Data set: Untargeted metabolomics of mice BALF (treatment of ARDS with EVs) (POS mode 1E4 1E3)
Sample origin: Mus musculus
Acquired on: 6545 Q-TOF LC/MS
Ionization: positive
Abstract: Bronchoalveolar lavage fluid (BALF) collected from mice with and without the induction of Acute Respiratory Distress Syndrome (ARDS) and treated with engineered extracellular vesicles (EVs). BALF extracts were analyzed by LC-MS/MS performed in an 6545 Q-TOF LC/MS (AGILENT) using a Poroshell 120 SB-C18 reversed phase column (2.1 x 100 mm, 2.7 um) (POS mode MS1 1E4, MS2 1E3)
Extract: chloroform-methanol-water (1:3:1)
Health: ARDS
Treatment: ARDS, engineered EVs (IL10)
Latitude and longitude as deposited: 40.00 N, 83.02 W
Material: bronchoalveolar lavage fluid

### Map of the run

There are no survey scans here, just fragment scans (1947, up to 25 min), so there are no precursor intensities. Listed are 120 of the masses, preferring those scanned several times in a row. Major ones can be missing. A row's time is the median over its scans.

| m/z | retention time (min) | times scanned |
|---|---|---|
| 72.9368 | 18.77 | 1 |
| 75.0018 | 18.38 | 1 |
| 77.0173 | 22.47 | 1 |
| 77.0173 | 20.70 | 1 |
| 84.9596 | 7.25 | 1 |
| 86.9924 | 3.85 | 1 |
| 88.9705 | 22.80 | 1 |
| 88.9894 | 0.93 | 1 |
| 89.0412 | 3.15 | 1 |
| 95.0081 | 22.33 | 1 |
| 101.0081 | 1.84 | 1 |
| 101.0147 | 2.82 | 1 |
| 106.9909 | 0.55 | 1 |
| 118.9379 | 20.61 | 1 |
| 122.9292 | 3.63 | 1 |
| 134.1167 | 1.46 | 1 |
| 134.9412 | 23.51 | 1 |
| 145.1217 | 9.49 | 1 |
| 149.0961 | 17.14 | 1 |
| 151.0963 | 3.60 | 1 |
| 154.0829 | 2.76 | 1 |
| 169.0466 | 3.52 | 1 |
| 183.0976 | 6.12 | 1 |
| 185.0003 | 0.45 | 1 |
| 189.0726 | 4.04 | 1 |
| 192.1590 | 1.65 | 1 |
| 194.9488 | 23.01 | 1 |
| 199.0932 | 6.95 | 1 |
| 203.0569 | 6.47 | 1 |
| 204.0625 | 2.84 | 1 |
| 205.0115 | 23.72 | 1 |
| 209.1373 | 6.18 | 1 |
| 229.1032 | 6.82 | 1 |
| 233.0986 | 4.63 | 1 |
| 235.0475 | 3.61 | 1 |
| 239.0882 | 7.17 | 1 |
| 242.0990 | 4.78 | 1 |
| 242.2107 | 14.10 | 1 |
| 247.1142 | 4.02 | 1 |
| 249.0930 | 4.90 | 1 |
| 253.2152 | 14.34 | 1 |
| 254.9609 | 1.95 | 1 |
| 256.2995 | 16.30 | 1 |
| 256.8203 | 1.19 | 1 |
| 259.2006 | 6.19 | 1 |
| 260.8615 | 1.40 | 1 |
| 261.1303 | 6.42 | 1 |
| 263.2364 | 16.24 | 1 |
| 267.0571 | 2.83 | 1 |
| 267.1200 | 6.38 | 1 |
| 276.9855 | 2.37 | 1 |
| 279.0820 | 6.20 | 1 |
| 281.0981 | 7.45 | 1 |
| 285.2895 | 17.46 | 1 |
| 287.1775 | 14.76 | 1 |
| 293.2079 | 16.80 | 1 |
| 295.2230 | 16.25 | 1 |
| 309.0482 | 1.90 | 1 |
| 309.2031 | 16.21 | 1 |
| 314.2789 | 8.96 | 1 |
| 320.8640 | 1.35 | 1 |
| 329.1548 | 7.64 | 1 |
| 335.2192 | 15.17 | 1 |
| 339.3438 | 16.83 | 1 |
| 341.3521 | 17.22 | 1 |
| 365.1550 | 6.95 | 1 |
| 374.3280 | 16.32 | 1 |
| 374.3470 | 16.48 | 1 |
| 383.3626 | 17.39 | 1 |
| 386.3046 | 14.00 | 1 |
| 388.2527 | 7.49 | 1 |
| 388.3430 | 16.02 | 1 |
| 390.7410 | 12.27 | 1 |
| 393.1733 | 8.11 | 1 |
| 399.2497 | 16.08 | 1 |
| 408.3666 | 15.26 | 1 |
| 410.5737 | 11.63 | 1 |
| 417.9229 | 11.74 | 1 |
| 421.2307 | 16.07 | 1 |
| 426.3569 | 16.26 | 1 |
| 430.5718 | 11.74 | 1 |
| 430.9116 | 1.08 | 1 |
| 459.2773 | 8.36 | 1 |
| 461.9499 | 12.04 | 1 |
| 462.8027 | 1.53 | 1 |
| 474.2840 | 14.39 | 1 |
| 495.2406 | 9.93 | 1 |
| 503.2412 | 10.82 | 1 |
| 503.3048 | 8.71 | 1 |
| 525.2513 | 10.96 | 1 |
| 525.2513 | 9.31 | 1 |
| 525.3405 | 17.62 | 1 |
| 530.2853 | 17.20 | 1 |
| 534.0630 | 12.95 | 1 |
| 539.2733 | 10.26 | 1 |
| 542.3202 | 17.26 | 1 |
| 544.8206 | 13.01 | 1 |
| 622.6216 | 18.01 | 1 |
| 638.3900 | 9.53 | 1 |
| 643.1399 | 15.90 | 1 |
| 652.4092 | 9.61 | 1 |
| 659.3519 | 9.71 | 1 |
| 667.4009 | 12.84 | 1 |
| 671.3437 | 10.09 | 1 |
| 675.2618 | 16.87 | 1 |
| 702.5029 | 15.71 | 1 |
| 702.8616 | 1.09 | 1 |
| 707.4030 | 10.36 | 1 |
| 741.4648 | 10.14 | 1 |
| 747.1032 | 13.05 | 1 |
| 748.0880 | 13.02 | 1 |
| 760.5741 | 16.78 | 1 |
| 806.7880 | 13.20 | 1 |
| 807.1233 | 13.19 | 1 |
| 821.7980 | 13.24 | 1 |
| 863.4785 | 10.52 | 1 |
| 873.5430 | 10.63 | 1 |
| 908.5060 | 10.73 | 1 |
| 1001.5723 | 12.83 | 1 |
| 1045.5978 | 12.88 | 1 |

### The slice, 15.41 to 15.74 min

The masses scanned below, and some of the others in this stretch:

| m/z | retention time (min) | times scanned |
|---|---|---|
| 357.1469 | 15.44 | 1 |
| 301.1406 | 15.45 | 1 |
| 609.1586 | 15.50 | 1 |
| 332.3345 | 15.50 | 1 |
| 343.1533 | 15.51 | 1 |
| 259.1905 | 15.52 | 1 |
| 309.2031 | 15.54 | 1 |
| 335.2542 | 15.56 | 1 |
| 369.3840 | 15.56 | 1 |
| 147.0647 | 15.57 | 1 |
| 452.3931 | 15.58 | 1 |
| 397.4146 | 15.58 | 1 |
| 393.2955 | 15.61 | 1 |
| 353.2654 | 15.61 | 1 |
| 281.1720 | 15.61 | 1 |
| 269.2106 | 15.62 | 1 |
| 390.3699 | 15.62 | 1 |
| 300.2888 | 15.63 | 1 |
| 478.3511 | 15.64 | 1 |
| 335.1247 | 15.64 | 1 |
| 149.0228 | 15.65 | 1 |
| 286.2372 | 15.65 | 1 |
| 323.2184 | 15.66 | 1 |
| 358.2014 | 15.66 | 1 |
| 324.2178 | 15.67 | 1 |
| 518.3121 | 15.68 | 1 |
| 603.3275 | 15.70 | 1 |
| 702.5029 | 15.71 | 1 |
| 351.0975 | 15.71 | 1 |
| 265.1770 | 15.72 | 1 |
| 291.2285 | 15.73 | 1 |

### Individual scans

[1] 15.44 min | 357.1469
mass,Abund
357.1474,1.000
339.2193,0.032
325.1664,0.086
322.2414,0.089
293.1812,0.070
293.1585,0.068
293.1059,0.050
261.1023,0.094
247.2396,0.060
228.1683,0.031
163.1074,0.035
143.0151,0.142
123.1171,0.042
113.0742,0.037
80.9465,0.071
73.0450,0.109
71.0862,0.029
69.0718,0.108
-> Formula: undetermined. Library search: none.

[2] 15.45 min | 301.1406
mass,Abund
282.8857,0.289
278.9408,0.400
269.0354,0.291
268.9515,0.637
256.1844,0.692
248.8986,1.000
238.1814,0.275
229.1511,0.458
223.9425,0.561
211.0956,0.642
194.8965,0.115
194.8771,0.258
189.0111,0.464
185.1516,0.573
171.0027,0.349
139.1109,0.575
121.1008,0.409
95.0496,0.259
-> Ion formula probably C16H22NaO4+. A better scan would help confirm this. Much of the strong signal is not assigned to this ion.

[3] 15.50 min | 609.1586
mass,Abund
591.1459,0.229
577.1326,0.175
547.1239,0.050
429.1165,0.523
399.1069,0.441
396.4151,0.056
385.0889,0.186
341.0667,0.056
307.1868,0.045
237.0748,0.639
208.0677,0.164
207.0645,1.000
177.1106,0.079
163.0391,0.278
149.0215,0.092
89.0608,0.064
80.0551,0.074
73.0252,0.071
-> Ion C31H29O13+, likely [M+H]+ of C31H28O13; structure open. (p = 0.93).
Annotated peaks: m/z 591.1459 C31H27O12+ (loss of H2O); m/z 577.1326 C30H25O12+ (loss of CH4O); m/z 547.1239 C29H23O11+ (loss of C2H6O2); m/z 429.1165 C22H21O9+ (loss of C9H8O4); m/z 399.1069 C21H19O8+; m/z 385.0889 C20H17O8+; m/z 237.0748 C12H13O5+; m/z 207.0645 C11H11O4+; m/z 177.1106 C8H17O4+; m/z 163.0391 C9H7O3+

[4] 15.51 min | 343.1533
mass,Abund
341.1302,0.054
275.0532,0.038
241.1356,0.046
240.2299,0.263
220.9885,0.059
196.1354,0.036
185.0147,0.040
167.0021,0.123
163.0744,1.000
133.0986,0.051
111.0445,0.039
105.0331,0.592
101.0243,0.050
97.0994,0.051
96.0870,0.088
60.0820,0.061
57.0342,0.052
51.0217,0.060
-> [M+H]+ of C20H22O5; best candidate, uncertain: Di(propylene glycol) dibenzoate, CC(COCC(C)OC(=O)c1ccccc1)OC(=O)c1ccccc1. (p = 0.57). Likely class: Benzene and substituted derivatives. A better scan would help confirm this.
Annotated peaks: m/z 163.0744 C10H11O2+ (loss of C10H12O3); m/z 105.0331 C7H5O+; m/z 57.0342 C3H5O+; m/z 51.0217 C4H3+
Possible structures for C20H22O5 [M+H]+ (probability): Di(propylene glycol) dibenzoate, CC(COCC(C)OC(=O)c1ccccc1)OC(=O)c1ccccc1 (57%); 2-(2-benzoyloxypropoxy)propyl benzoate, CC(COC(=O)c1ccccc1)OCC(C)OC(=O)c1ccccc1 (10%); 3-(3-benzoyloxypropoxy)propyl benzoate, O=C(OCCCOCCCOC(=O)c1ccccc1)c1ccccc1 (9%); 2-(1-benzoyloxypropan-2-yloxy)propyl benzoate, CC(COC(=O)c1ccccc1)OC(C)COC(=O)c1ccccc1 (8%); other (16%)

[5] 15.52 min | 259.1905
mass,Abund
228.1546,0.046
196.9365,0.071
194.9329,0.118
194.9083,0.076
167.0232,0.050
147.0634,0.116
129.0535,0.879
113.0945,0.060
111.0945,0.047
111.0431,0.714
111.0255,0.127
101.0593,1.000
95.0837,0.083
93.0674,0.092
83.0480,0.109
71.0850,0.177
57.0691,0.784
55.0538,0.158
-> [M+H]+ of C14H26O4; probably Mono(2-ethylhexyl) adipate, CCCCC(CC)COC(=O)CCCCC(=O)O or a near isomer. (p = 0.80). Likely class: Fatty Acyls.
Annotated peaks: m/z 129.0535 C6H9O3+ (loss of C8H18O); m/z 113.0945 C7H13O+ (loss of C7H14O3); m/z 111.0431 C6H7O2+; m/z 101.0593 C5H9O2+ (loss of C9H18O2); m/z 83.0480 C5H7O+ (loss of C9H20O3); m/z 71.0850 C5H11+ (loss of C9H16O4); m/z 57.0691 C4H9+; m/z 55.0538 C4H7+
Possible structures for C14H26O4 [M+H]+ (probability): Mono(2-ethylhexyl) adipate, CCCCC(CC)COC(=O)CCCCC(=O)O (39%); Diisobutyl adipate, CC(C)COC(=O)CCCCC(=O)OCC(C)C (4%); other (57%)

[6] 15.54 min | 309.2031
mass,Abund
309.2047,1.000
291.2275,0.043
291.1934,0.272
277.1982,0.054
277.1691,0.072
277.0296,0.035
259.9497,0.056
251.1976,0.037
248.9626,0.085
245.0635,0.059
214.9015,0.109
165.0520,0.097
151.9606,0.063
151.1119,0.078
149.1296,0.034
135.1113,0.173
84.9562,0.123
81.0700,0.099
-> Formula: undetermined. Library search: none.

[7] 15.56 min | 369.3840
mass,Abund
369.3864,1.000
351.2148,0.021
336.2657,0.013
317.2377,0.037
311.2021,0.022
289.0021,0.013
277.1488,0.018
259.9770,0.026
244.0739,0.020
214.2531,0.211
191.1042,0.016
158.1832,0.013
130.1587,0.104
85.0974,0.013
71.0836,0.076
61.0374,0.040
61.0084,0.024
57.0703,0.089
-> Tentative formulas, best first: C23H49N2O+, score 0.10. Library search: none.

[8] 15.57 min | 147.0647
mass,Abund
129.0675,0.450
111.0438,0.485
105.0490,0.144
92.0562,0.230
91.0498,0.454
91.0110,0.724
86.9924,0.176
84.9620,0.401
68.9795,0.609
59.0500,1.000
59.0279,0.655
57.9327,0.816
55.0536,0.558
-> Ion C6H11O4+, likely [M+H]+ of C6H10O4; structure open. Much of the strong signal is not assigned to this ion.

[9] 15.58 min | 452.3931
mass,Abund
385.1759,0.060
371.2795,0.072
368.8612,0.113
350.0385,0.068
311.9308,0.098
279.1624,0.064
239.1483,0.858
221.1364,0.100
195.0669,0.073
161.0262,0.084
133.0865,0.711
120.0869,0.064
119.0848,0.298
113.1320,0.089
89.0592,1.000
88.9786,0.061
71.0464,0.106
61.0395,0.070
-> Ion formula probably C24H54NO6+. (p = 0.69).
Annotated peaks: m/z 239.1483 C10H23O6+; m/z 119.0848 C9H11+; m/z 113.1320 C8H17+
Possible structures for C24H50O6 [M+NH4]+ (probability): CCCCCCCCCCCCCCOCCOCCOCCOCCOCCO (33%); other (67%)

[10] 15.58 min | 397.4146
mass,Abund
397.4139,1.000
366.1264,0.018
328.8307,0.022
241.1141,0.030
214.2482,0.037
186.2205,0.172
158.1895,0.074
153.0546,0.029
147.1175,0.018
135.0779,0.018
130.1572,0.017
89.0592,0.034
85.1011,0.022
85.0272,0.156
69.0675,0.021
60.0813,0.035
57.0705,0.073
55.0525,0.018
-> Ion formula probably C25H53N2O+.

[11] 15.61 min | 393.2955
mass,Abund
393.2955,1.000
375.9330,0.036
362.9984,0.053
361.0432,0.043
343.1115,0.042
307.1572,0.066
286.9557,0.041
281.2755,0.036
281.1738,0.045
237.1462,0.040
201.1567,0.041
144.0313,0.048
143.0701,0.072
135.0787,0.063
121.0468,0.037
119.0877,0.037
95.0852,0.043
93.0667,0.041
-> Formula: undetermined. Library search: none.

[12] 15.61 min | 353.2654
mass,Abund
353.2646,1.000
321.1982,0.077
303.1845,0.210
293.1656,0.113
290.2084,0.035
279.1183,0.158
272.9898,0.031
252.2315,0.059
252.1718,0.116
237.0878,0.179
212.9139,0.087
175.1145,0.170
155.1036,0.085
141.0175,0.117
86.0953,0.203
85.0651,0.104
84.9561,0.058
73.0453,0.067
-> Formula: undetermined. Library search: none.

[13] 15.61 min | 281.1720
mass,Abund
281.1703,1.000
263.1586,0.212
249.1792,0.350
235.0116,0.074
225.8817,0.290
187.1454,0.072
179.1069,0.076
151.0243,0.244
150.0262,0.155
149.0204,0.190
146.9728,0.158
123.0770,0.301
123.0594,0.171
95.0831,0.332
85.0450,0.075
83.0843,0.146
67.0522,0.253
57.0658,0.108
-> Ion formula probably C14H26NaO4+. A better scan would help confirm this.

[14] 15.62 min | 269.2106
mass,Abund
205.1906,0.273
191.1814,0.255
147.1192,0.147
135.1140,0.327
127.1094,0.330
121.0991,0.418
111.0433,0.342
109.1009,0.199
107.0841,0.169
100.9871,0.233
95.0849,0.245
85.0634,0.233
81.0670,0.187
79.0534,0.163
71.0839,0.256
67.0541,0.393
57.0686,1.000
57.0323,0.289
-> Ion formula C16H29O3+; adduct and structure open. (p = 0.97).
Annotated peaks: m/z 111.0433 C6H7O2+ (loss of C10H22O); m/z 109.1009 C8H13+ (loss of C8H16O3); m/z 107.0841 C8H11+ (loss of C8H18O3); m/z 95.0849 C7H11+ (loss of C9H18O3); m/z 85.0634 C5H9O+ (loss of C11H20O2); m/z 79.0534 C6H7+ (loss of C10H22O3); m/z 67.0541 C5H7+; m/z 57.0686 C4H9+; m/z 57.0323 C3H5O+

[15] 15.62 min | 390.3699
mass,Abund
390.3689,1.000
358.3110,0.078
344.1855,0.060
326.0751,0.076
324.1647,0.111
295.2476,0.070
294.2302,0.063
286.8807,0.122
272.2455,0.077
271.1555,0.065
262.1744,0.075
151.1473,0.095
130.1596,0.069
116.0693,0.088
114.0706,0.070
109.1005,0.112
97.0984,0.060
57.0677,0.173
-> Formula: undetermined. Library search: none.

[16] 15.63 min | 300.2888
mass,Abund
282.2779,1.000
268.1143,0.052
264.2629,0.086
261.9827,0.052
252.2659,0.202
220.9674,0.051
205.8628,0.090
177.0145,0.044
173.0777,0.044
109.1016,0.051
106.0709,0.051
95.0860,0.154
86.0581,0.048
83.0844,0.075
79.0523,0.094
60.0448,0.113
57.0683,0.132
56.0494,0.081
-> Ion C18H38NO2+, likely [M+H]+ of C18H37NO2; structure open. (p = 0.90).
Annotated peaks: m/z 282.2779 C18H36NO+ (loss of H2O); m/z 252.2659 C17H34N+ (loss of CH4O2); m/z 109.1016 C8H13+; m/z 95.0860 C7H11+; m/z 83.0844 C6H11+; m/z 60.0448 C2H6NO+; m/z 56.0494 C3H6N+

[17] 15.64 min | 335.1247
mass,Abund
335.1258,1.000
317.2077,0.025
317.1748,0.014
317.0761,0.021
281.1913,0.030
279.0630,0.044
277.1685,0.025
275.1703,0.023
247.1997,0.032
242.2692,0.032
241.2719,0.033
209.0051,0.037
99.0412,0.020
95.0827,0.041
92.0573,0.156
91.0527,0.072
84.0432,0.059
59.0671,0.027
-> Ion formula probably C19H20NaO4+. A better scan would help confirm this.

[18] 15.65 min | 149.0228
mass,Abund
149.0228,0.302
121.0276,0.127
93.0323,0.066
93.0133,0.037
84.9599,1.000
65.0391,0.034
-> Ion formula probably C8H5O3+. Much of the strong signal is not assigned to this ion.

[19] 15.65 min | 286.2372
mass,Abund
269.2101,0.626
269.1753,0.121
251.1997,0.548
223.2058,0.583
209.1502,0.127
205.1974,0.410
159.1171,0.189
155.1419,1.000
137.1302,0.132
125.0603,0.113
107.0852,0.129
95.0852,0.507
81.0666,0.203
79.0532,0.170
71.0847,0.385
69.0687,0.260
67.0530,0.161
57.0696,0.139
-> Ion C16H32NO3+, likely [M+NH4]+ of C16H28O3; structure open. (p = 0.92).
Annotated peaks: m/z 269.2101 C16H29O3+ (loss of NH3); m/z 251.1997 C16H27O2+ (loss of H2O + NH3); m/z 223.2058 C15H27O+ (loss of CH5NO2); m/z 155.1419 C10H19O+ (loss of C6H13NO2); m/z 107.0852 C8H11+; m/z 95.0852 C7H11+ (loss of C9H21NO3); m/z 79.0532 C6H7+; m/z 71.0847 C5H11+; m/z 69.0687 C5H9+; m/z 67.0530 C5H7+; m/z 57.0696 C4H9+

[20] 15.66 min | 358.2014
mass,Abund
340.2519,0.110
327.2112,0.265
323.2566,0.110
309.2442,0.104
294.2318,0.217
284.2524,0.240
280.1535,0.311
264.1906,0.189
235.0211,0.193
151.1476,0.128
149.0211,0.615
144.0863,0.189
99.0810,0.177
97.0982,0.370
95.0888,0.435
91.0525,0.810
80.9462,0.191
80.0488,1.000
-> Ion formula probably C21H28NO4+. A better scan would help confirm this. Much of the strong signal is not assigned to this ion.

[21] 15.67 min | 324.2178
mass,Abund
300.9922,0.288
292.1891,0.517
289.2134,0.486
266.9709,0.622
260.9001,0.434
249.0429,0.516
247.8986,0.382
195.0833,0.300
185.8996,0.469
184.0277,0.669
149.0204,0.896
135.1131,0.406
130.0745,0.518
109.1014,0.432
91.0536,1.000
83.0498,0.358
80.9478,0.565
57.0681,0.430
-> Ion formula probably C18H30NO4+. A better scan would help confirm this. Much of the strong signal is not assigned to this ion.

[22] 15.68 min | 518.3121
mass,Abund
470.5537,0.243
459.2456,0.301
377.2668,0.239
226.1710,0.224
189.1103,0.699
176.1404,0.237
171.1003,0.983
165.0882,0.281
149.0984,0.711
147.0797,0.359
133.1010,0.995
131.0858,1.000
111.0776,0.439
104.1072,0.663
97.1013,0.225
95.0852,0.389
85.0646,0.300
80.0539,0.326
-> Formula: undetermined. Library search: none.

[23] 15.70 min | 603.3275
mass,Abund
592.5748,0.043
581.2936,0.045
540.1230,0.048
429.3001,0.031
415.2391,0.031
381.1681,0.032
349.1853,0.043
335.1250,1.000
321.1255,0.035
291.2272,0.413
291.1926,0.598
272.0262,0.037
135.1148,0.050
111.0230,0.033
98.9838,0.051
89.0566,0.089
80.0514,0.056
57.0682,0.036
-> Tentative formulas, best first: C35H48NaO7+, score 0.13. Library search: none.

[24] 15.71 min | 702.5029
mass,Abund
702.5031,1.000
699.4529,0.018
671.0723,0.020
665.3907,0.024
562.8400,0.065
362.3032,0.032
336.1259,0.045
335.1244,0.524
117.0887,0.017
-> Tentative formulas, best first: C38H73NO8P+, score 0.32. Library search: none.

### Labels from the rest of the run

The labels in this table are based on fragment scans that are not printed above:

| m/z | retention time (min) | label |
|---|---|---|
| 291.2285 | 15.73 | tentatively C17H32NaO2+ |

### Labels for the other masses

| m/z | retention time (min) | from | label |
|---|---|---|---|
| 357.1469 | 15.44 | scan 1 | not assigned |
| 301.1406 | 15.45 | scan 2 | tentatively C16H22NaO4+ (the spectrum may be mixed) |
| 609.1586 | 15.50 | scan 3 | probably C31H28O13 [M+H]+ |
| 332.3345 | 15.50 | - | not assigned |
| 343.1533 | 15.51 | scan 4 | tentatively Di(propylene glycol) dibenzoate, C20H22O5 [M+H]+, usually a lab contaminant |
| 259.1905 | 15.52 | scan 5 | likely Mono(2-ethylhexyl) adipate or an isomer, C14H26O4 [M+H]+, usually a lab contaminant |
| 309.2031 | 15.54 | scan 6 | not assigned |
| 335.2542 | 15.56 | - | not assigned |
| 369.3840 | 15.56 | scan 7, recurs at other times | not assigned (perhaps background, or a peak's tail) |
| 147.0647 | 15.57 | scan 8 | probably C6H10O4 [M+H]+ (the spectrum may be mixed) |
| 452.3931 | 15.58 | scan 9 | tentatively C24H54NO6+ |
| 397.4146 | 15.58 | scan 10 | tentatively C25H53N2O+ |
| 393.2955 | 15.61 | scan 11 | not assigned |
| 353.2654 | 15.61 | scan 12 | not assigned |
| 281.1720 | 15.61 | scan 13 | tentatively C14H26NaO4+ |
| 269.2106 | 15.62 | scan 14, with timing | probably [M+H]+ of the molecule that gives 286.2372 (C16H28O3) |
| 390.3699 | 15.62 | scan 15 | not assigned |
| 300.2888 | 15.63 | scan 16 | probably C18H37NO2 [M+H]+ |
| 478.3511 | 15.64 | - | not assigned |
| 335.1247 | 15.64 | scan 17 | tentatively C19H20NaO4+ |
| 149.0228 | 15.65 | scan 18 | tentatively C8H5O3+ (the spectrum may be mixed) |
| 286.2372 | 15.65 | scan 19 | probably C16H28O3 [M+NH4]+ |
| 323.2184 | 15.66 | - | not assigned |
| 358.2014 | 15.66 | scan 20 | tentatively C21H28NO4+ (the spectrum may be mixed) |
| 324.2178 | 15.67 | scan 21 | tentatively C18H30NO4+ (the spectrum may be mixed) |
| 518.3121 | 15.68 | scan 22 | not assigned |
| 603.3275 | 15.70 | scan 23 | not assigned |
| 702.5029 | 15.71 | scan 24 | not assigned |
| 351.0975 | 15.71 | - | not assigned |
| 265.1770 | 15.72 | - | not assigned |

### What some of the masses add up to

- At 15.65 min, 2 masses probably come from one molecule, C16H28O3: 286.2372 [M+NH4]+ and 269.2106 [M+H]+.